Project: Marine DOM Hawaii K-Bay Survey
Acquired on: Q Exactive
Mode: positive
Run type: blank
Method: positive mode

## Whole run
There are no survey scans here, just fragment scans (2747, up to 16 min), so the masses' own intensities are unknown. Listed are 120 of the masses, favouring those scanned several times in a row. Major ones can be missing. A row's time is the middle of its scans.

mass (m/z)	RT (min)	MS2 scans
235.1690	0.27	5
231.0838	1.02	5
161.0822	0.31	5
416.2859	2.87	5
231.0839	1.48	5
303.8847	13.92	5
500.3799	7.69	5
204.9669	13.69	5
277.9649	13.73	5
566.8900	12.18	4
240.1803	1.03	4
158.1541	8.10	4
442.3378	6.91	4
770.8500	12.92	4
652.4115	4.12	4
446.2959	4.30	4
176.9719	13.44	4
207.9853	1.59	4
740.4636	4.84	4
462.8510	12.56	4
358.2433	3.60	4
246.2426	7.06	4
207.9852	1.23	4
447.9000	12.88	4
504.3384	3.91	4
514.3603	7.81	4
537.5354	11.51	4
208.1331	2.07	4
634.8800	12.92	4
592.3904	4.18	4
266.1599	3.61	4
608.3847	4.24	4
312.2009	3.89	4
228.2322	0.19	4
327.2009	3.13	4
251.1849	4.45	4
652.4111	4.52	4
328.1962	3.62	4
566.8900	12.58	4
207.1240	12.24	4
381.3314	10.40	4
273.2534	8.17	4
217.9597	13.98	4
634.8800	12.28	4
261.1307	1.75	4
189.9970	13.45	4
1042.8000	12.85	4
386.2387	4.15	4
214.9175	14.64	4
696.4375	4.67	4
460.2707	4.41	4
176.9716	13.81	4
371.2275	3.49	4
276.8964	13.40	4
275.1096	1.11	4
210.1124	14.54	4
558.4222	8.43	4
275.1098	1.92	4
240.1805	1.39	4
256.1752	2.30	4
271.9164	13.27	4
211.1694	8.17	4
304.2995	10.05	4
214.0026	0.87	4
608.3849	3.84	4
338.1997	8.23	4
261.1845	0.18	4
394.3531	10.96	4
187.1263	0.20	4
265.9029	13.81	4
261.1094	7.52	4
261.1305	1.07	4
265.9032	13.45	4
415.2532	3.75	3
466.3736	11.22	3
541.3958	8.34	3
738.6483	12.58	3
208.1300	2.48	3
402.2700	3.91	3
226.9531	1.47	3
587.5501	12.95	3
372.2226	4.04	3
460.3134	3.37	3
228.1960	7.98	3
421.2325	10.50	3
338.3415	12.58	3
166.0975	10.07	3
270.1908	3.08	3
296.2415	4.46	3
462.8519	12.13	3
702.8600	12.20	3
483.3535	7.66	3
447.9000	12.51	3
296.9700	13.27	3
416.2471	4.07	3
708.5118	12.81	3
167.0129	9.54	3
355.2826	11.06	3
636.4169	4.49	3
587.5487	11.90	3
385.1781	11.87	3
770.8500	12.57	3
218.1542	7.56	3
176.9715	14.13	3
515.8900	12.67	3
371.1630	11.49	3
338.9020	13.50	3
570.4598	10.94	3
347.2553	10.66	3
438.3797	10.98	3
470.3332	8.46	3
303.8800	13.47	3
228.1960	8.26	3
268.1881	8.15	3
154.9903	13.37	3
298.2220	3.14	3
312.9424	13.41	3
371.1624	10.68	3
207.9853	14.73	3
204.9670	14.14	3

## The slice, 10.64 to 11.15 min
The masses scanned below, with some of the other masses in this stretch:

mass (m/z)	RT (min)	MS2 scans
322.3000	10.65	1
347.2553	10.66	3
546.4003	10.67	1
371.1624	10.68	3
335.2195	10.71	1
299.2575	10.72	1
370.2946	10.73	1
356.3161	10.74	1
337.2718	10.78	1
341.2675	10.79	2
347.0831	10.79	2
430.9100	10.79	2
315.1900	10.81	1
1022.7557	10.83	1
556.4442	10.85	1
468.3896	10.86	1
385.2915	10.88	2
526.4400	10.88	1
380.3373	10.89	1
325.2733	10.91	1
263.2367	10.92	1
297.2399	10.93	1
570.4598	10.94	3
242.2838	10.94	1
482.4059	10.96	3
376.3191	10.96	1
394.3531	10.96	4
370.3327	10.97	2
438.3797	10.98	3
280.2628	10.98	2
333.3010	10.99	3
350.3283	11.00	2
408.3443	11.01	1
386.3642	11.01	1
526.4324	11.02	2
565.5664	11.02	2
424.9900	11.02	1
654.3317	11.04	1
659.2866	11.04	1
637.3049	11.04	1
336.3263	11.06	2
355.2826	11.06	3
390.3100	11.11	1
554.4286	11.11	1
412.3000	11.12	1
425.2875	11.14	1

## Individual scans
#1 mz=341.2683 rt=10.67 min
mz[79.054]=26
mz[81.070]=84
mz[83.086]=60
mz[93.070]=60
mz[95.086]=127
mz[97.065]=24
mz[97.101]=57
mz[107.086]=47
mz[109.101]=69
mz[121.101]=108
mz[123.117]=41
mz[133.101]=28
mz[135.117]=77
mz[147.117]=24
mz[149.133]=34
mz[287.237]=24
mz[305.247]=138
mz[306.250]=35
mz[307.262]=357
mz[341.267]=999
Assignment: The ion is C20H37O4+. Estimated probability 1.00.
Annotated peaks: 79.054 C6H7+; 81.070 C6H9+; 83.086 C6H11+; 93.070 C7H9+; 95.086 C7H11+; 97.065 C6H9O+; 97.101 C7H13+; 107.086 C8H11+; 109.101 C8H13+; 121.101 C9H13+; 123.117 C9H15+; 133.101 C10H13+; 135.117 C10H15+; 147.117 C11H15+; 149.133 C11H17+; 287.237 C20H31O+; 305.247 C20H33O2+; 341.267 C20H37O4+ (precursor)

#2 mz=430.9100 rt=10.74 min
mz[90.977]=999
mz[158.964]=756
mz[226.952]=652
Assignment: Likely salt cluster ion. Estimated probability 0.80.

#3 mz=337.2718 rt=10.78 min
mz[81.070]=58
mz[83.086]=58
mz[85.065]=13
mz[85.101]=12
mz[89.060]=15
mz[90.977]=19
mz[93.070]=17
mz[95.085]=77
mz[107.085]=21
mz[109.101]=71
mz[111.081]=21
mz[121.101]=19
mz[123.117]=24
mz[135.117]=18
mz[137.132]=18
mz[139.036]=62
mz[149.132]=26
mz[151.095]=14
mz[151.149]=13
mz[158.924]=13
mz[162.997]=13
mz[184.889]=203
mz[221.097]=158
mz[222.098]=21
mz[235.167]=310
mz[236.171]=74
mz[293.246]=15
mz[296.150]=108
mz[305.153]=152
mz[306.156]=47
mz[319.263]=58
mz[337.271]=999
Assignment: Precursor loses H2O to 319.263. Fragments with one fitting formula: 149.132 C11H17+, 137.132 C10H17+, 135.117 C10H15+, 123.117 C9H15+, 121.101 C9H13+, 111.081 C7H11O+, 109.101 C8H13+, 107.085 C8H11+, 95.085 C7H11+, 93.070 C7H9+, 83.086 C6H11+, 81.070 C6H9+. Formula: undetermined. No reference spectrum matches.

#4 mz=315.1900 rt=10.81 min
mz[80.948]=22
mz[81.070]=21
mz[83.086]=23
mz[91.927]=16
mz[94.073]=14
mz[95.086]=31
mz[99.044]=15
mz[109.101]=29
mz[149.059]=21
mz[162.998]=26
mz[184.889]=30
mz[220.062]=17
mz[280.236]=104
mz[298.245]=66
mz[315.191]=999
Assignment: Fragments with one fitting formula: 109.101 C8H13+, 99.044 C5H7O2+, 95.086 C7H11+, 83.086 C6H11+, 81.070 C6H9+. Formula: undetermined. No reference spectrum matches.

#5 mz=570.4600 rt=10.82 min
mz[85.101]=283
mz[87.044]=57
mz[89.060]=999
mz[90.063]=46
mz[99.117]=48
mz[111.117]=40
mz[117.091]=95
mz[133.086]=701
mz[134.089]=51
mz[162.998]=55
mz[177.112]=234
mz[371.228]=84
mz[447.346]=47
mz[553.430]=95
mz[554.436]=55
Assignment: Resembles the [M+NH4]+ spectrum of Polidocanol (CCCCCCCCCCCCOCCOCCOCCOCCOCCOCCOCCOCCOCCO, m/z 600.4681); the precursor differs by -CH2O. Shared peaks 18, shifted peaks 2. So [M+NH4]+ of C29H60O9. The formula is firmer than the structure.
Annotated peaks: 85.101 C6H13+; 87.044 C4H7O2+; 89.060 C4H9O2+; 99.117 C7H15+; 111.117 C8H15+; 117.091 C6H13O2+; 133.086 C6H13O3+; 177.112 C8H17O4+; 371.228 C16H35O9+; 553.430 C29H61O9+

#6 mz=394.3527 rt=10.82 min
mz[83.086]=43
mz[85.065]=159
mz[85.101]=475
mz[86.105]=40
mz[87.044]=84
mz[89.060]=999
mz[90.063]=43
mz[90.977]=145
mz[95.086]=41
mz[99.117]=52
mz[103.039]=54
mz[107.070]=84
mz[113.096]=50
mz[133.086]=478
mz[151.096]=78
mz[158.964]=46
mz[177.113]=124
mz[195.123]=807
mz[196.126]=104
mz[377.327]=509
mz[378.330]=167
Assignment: C21H48NO5+; most likely C21H44O5 as [M+NH4]+. No structure assigned. Estimated probability 0.97.
Annotated peaks: 83.086 C6H11+; 85.065 C5H9O+; 85.101 C6H13+; 87.044 C4H7O2+; 95.086 C7H11+; 99.117 C7H15+; 103.039 C4H7O3+; 107.070 C4H11O3+; 113.096 C7H13O+; 151.096 C6H15O4+; 195.123 C8H19O5+; 377.327 C21H45O5+
Candidates for C21H44O5 [M+NH4]+, with the chance of each: 0.39 2-[2-[2-(2-tridecoxyethoxy)ethoxy]ethoxy]ethanol, CCCCCCCCCCCCCOCCOCCOCCOCCO; 0.11 2-[2-[2-[2-(11-methyldodecoxy)ethoxy]ethoxy]ethoxy]ethanol, CC(C)CCCCCCCCCCOCCOCCOCCOCCO; 0.03 CCCCCCCCCC(C)CCOCCOCCOCCOCCO (in silico); 0.47 not listed

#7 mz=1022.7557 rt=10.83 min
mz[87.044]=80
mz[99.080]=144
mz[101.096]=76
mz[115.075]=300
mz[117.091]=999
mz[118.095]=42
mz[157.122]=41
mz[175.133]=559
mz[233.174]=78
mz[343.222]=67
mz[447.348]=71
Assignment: [M+NH4]+ of C51H104O18; best candidate, uncertain: CC(O)COC(C)COC(C)COC(C)COC(C)COC(C)COC(C)COC(C)COC(C)COC(C)COC(C)COC(C)COC(C)COC(C)COC(C)COC(C)COC(C)CO. Estimated probability 0.59.
Annotated peaks: 87.044 C4H7O2+; 99.080 C6H11O+; 101.096 C6H13O+; 115.075 C6H11O2+; 117.091 C6H13O2+; 157.122 C9H17O2+; 175.133 C9H19O3+; 233.174 C12H25O4+; 447.348 C28H47O4+
Candidates for C51H104O18 [M+NH4]+, with the chance of each: 0.59 CC(O)COC(C)COC(C)COC(C)COC(C)COC(C)COC(C)COC(C)COC(C)COC(C)COC(C)COC(C)COC(C)COC(C)COC(C)COC(C)COC(C)CO; 0.41 not listed

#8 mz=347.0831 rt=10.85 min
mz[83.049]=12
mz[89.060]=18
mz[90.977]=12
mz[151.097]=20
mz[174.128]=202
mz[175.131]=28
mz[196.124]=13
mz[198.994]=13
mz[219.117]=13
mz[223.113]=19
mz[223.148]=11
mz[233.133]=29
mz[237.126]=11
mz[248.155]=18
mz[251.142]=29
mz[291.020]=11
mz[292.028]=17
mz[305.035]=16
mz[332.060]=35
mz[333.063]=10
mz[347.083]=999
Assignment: Fragments with one fitting formula: 89.060 C4H9O2+, 83.049 C5H7O+. Formula: undetermined. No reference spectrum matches.

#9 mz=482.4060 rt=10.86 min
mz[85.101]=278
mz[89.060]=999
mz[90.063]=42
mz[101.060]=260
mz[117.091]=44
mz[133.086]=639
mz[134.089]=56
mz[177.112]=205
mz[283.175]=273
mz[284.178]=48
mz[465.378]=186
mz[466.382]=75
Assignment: C25H56NO7+; most likely C25H52O7 as [M+NH4]+. No structure assigned. Estimated probability 0.99.
Annotated peaks: 85.101 C6H13+; 101.060 C5H9O2+; 117.091 C6H13O2+; 283.175 C12H27O7+; 465.378 C25H53O7+

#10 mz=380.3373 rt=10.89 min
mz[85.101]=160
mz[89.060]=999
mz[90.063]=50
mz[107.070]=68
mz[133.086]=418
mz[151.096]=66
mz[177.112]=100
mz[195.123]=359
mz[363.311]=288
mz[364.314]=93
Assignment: [M+NH4]+ of C20H42O5; probably 3,6,9,12-Tetraoxatetracosan-1-ol, CCCCCCCCCCCCOCCOCCOCCOCCO or a near isomer. Estimated probability 0.82.
Annotated peaks: 85.101 C6H13+; 107.070 C4H11O3+; 151.096 C6H15O4+; 195.123 C8H19O5+; 363.311 C20H43O5+

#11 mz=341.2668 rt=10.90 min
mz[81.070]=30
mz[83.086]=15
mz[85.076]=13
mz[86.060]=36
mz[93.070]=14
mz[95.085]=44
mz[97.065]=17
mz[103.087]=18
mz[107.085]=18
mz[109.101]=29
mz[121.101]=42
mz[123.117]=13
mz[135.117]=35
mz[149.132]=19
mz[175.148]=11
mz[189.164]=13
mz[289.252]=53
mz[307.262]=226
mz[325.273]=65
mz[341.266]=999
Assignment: Fragments with one fitting formula: 149.132 C11H17+, 135.117 C10H15+, 123.117 C9H15+, 121.101 C9H13+, 109.101 C8H13+, 107.085 C8H11+, 103.087 C4H11N2O+, 97.065 C6H9O+, 95.085 C7H11+, 93.070 C7H9+, 86.060 C4H8NO+, 85.076 C4H9N2+, 83.086 C6H11+, 81.070 C6H9+. Formula: undetermined. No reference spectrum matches.

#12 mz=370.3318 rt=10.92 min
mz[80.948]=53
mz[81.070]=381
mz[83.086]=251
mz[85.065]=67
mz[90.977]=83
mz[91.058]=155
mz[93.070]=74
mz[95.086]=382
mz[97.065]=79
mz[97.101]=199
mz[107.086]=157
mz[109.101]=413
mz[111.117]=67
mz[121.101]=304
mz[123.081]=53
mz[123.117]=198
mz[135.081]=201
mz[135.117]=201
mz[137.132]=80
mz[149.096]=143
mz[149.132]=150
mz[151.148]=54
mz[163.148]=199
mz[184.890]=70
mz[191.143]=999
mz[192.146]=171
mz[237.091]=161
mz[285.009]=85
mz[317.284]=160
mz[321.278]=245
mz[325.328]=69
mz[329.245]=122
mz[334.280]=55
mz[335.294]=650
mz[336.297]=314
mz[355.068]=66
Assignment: Ion formula probably C22H44NO3+. Estimated probability 0.84.
Annotated peaks: 81.070 C6H9+; 83.086 C6H11+; 85.065 C5H9O+; 93.070 C7H9+; 95.086 C7H11+; 97.065 C6H9O+; 97.101 C7H13+; 107.086 C8H11+; 109.101 C8H13+; 111.117 C8H15+; 121.101 C9H13+; 123.081 C8H11O+; 123.117 C9H15+; 135.081 C9H11O+; 135.117 C10H15+; 137.132 C10H17+; 149.096 C10H13O+; 149.132 C11H17+; 151.148 C11H19+; 163.148 C12H19+; 191.143 C13H19O+; 317.284 C22H37O+; 321.278 C21H37O2+; 335.294 C22H39O2+

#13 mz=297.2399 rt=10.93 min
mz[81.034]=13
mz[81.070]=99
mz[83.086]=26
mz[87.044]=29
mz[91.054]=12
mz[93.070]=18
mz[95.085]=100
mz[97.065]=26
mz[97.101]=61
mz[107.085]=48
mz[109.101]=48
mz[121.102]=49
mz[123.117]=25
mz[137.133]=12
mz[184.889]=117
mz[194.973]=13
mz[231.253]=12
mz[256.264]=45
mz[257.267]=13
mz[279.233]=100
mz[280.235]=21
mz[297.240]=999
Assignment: Fragments with one fitting formula: 97.101 C7H13+, 97.065 C6H9O+, 95.085 C7H11+, 93.070 C7H9+, 91.054 C7H7+, 87.044 C4H7O2+, 83.086 C6H11+, 81.070 C6H9+, 81.034 C5H5O+. Formula: undetermined. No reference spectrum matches.

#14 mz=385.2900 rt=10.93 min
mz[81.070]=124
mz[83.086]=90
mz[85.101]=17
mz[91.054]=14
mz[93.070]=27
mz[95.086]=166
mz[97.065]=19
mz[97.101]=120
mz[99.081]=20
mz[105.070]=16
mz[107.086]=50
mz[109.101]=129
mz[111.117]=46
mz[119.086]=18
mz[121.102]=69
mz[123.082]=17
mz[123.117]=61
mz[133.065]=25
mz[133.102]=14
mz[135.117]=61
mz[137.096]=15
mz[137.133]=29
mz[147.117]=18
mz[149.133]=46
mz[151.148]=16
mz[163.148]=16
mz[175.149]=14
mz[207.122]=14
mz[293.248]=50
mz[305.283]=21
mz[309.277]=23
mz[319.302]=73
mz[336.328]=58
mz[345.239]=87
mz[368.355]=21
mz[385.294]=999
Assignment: Appears at about the same time as scan 10, and together they fit one molecule, C20H42O5, as [M+NH4]+ there and [M+Na]+ here. Without that clue: Fragments with one fitting formula: 163.148 C12H19+, 151.148 C11H19+, 149.133 C11H17+, 147.117 C11H15+, 137.133 C10H17+, 137.096 C9H13O+, 135.117 C10H15+, 133.102 C10H13+, 123.117 C9H15+, 121.102 C9H13+, 119.086 C9H11+, 111.117 C8H15+, 109.101 C8H13+, 107.086 C8H11+, 105.070 C8H9+, 99.081 C6H11O+, 97.101 C7H13+, 95.086 C7H11+, 93.070 C7H9+, 91.054 C7H7+, 85.101 C6H13+, 83.086 C6H11+, 81.070 C6H9+. Ranked ion formulas (unconfirmed): C29H37+ 0.12. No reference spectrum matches.

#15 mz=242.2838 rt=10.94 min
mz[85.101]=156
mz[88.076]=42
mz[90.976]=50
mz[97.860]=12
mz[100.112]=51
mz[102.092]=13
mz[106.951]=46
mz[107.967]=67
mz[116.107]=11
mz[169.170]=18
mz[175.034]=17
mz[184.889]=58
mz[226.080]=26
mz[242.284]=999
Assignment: The ion is C16H36N+.

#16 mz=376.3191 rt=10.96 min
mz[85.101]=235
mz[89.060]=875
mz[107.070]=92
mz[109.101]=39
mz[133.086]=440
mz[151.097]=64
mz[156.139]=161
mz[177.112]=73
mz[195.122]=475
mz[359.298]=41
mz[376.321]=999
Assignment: Fragments with one fitting formula: 156.139 C9H18NO+, 151.097 C6H15O4+, 133.086 C6H13O3+, 107.070 C4H11O3+, 89.060 C4H9O2+, 85.101 C6H13+. Possible markers: 133.086 (polyethylene glycol unit), 89.060 (polyethylene glycol unit). Formula: undetermined. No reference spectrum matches.

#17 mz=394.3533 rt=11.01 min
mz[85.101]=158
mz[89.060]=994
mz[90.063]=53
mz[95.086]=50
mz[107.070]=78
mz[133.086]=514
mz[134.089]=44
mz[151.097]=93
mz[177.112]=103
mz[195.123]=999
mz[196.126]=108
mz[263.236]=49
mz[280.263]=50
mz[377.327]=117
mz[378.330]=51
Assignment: C21H48NO5+; most likely C21H44O5 as [M+NH4]+. No structure assigned. Estimated probability 0.96. Likely class: Organooxygen compounds.
Annotated peaks: 85.101 C6H13+; 95.086 C7H11+; 107.070 C4H11O3+; 151.097 C6H15O4+; 195.123 C8H19O5+; 263.236 C18H31O+; 280.263 C18H34NO+; 377.327 C21H45O5+
Candidates for C21H44O5 [M+NH4]+, with the chance of each: 0.13 2-[2-[2-(2-tridecoxyethoxy)ethoxy]ethoxy]ethanol, CCCCCCCCCCCCCOCCOCCOCCOCCO; 0.06 2-[2-[2-(2-tridecan-7-yloxyethoxy)ethoxy]ethoxy]ethanol, CCCCCCC(CCCCCC)OCCOCCOCCOCCO; 0.04 CCCCCCCCCCCC(C)OCCOCCOCCOCCO (in silico); 0.77 not listed

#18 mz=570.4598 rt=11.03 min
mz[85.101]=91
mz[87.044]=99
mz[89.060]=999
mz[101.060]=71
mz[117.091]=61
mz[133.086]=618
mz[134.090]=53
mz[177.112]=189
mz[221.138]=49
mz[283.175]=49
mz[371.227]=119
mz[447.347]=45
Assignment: Level 3: related to the [M+NH4]+ ion of Polidocanol, CCCCCCCCCCCCOCCOCCOCCOCCOCCOCCOCCOCCOCCO, with -CH2O (-30.0106 Da). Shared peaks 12, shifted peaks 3. So [M+NH4]+ of C29H60O9. The scaffold is a hypothesis.
Annotated peaks: 85.101 C6H13+; 87.044 C4H7O2+; 89.060 C4H9O2+; 101.060 C5H9O2+; 117.091 C6H13O2+; 133.086 C6H13O3+; 177.112 C8H17O4+; 221.138 C10H21O5+; 283.175 C12H27O7+; 371.227 C16H35O9+

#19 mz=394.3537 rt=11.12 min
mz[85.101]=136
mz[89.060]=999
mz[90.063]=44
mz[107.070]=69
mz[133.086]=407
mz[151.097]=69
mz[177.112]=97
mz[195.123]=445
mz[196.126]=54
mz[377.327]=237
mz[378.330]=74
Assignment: C21H48NO5+; most likely C21H44O5 as [M+NH4]+. No structure assigned. Estimated probability 0.97. Likely class: Organooxygen compounds.
Annotated peaks: 85.101 C6H13+; 107.070 C4H11O3+; 151.097 C6H15O4+; 195.123 C8H19O5+; 377.327 C21H45O5+

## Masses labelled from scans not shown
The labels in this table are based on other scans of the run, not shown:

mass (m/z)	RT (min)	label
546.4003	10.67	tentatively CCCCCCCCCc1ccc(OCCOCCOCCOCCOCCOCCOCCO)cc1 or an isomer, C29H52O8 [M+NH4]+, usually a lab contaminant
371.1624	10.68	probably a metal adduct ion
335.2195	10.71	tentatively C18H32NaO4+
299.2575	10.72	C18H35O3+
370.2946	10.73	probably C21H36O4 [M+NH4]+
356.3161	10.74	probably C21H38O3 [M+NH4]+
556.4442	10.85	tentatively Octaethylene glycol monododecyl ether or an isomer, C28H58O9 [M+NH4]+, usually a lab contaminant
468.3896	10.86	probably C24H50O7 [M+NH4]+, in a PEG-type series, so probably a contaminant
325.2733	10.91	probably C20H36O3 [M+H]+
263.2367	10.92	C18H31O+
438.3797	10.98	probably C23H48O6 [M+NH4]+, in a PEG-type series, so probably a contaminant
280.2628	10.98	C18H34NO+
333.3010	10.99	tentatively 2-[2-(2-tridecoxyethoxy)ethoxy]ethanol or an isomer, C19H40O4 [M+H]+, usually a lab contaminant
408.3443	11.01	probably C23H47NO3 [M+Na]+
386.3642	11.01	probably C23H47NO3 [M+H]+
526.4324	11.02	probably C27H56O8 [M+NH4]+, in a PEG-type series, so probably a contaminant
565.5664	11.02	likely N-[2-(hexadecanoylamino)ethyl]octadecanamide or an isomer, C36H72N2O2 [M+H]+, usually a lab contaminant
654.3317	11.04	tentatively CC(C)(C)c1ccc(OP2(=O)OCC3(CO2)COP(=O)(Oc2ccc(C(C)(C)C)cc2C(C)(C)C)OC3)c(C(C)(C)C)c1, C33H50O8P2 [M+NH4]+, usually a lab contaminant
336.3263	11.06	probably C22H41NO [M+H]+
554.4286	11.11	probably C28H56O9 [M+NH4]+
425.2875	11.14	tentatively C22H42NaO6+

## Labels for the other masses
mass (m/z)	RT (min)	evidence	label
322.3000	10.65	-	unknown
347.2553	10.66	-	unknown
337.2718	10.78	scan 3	unknown
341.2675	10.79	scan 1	C20H37O4+
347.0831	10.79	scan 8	unknown
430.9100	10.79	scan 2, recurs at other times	probably a salt cluster ion (perhaps background, or a peak's tail)
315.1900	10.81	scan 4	unknown
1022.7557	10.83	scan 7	tentatively CC(O)COC(C)COC(C)COC(C)COC(C)COC(C)COC(C)COC(C)COC(C)COC(C)COC(C)COC(C)COC(C)COC(C)COC(C)COC(C)COC(C)CO, C51H104O18 [M+NH4]+, usually a lab contaminant
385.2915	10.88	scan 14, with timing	probably [M+Na]+ of the molecule that gives 380.3373 (likely 3,6,9,12-Tetraoxatetracosan-1-ol or an isomer), usually a lab contaminant
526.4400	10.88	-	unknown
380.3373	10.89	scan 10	likely 3,6,9,12-Tetraoxatetracosan-1-ol or an isomer, C20H42O5 [M+NH4]+, usually a lab contaminant
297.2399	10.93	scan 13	unknown
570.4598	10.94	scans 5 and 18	probably C29H60O9 [M+NH4]+, in a PEG-type series, so probably a contaminant
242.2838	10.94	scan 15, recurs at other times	probably C16H36N+ (perhaps background, or a peak's tail)
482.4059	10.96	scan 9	probably C25H52O7 [M+NH4]+, in a PEG-type series, so probably a contaminant
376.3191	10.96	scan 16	unknown
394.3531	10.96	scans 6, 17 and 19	probably C21H44O5 [M+NH4]+, in a PEG-type series, so probably a contaminant
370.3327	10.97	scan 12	tentatively C22H44NO3+
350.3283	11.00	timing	probably [M+NH4]+ of the molecule that gives 333.3010 (tentatively 2-[2-(2-tridecoxyethoxy)ethoxy]ethanol or an isomer), usually a lab contaminant
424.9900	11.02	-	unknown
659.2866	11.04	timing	probably [M+Na]+ of the molecule that gives 654.3317 (C33H50O8P2), usually a lab contaminant
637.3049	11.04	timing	probably [M+H]+ of the molecule that gives 654.3317 (C33H50O8P2), usually a lab contaminant
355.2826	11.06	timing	probably [M+Na]+ of the molecule that gives 333.3010 (tentatively 2-[2-(2-tridecoxyethoxy)ethoxy]ethanol or an isomer), usually a lab contaminant
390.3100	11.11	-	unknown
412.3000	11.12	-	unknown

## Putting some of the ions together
- At 10.89 min, 2 masses probably come from one molecule, likely 3,6,9,12-Tetraoxatetracosan-1-ol or an isomer (C20H42O5), usually a lab contaminant: 380.3373 [M+NH4]+ and 385.2915 [M+Na]+.
- At 10.99 min, 3 masses probably come from one molecule, tentatively 2-[2-(2-tridecoxyethoxy)ethoxy]ethanol or an isomer (C19H40O4), usually a lab contaminant: 333.3010 [M+H]+, 355.2826 [M+Na]+ and 350.3283 [M+NH4]+.
- At 11.04 min, 3 masses probably come from one molecule, tentatively CC(C)(C)c1ccc(OP2(=O)OCC3(CO2)COP(=O)(Oc2ccc(C(C)(C)C)cc2C(C)(C)C)OC3)c(C(C)(C)C)c1 (C33H50O8P2), usually a lab contaminant: 654.3317 [M+NH4]+, 637.3049 [M+H]+ and 659.2866 [M+Na]+.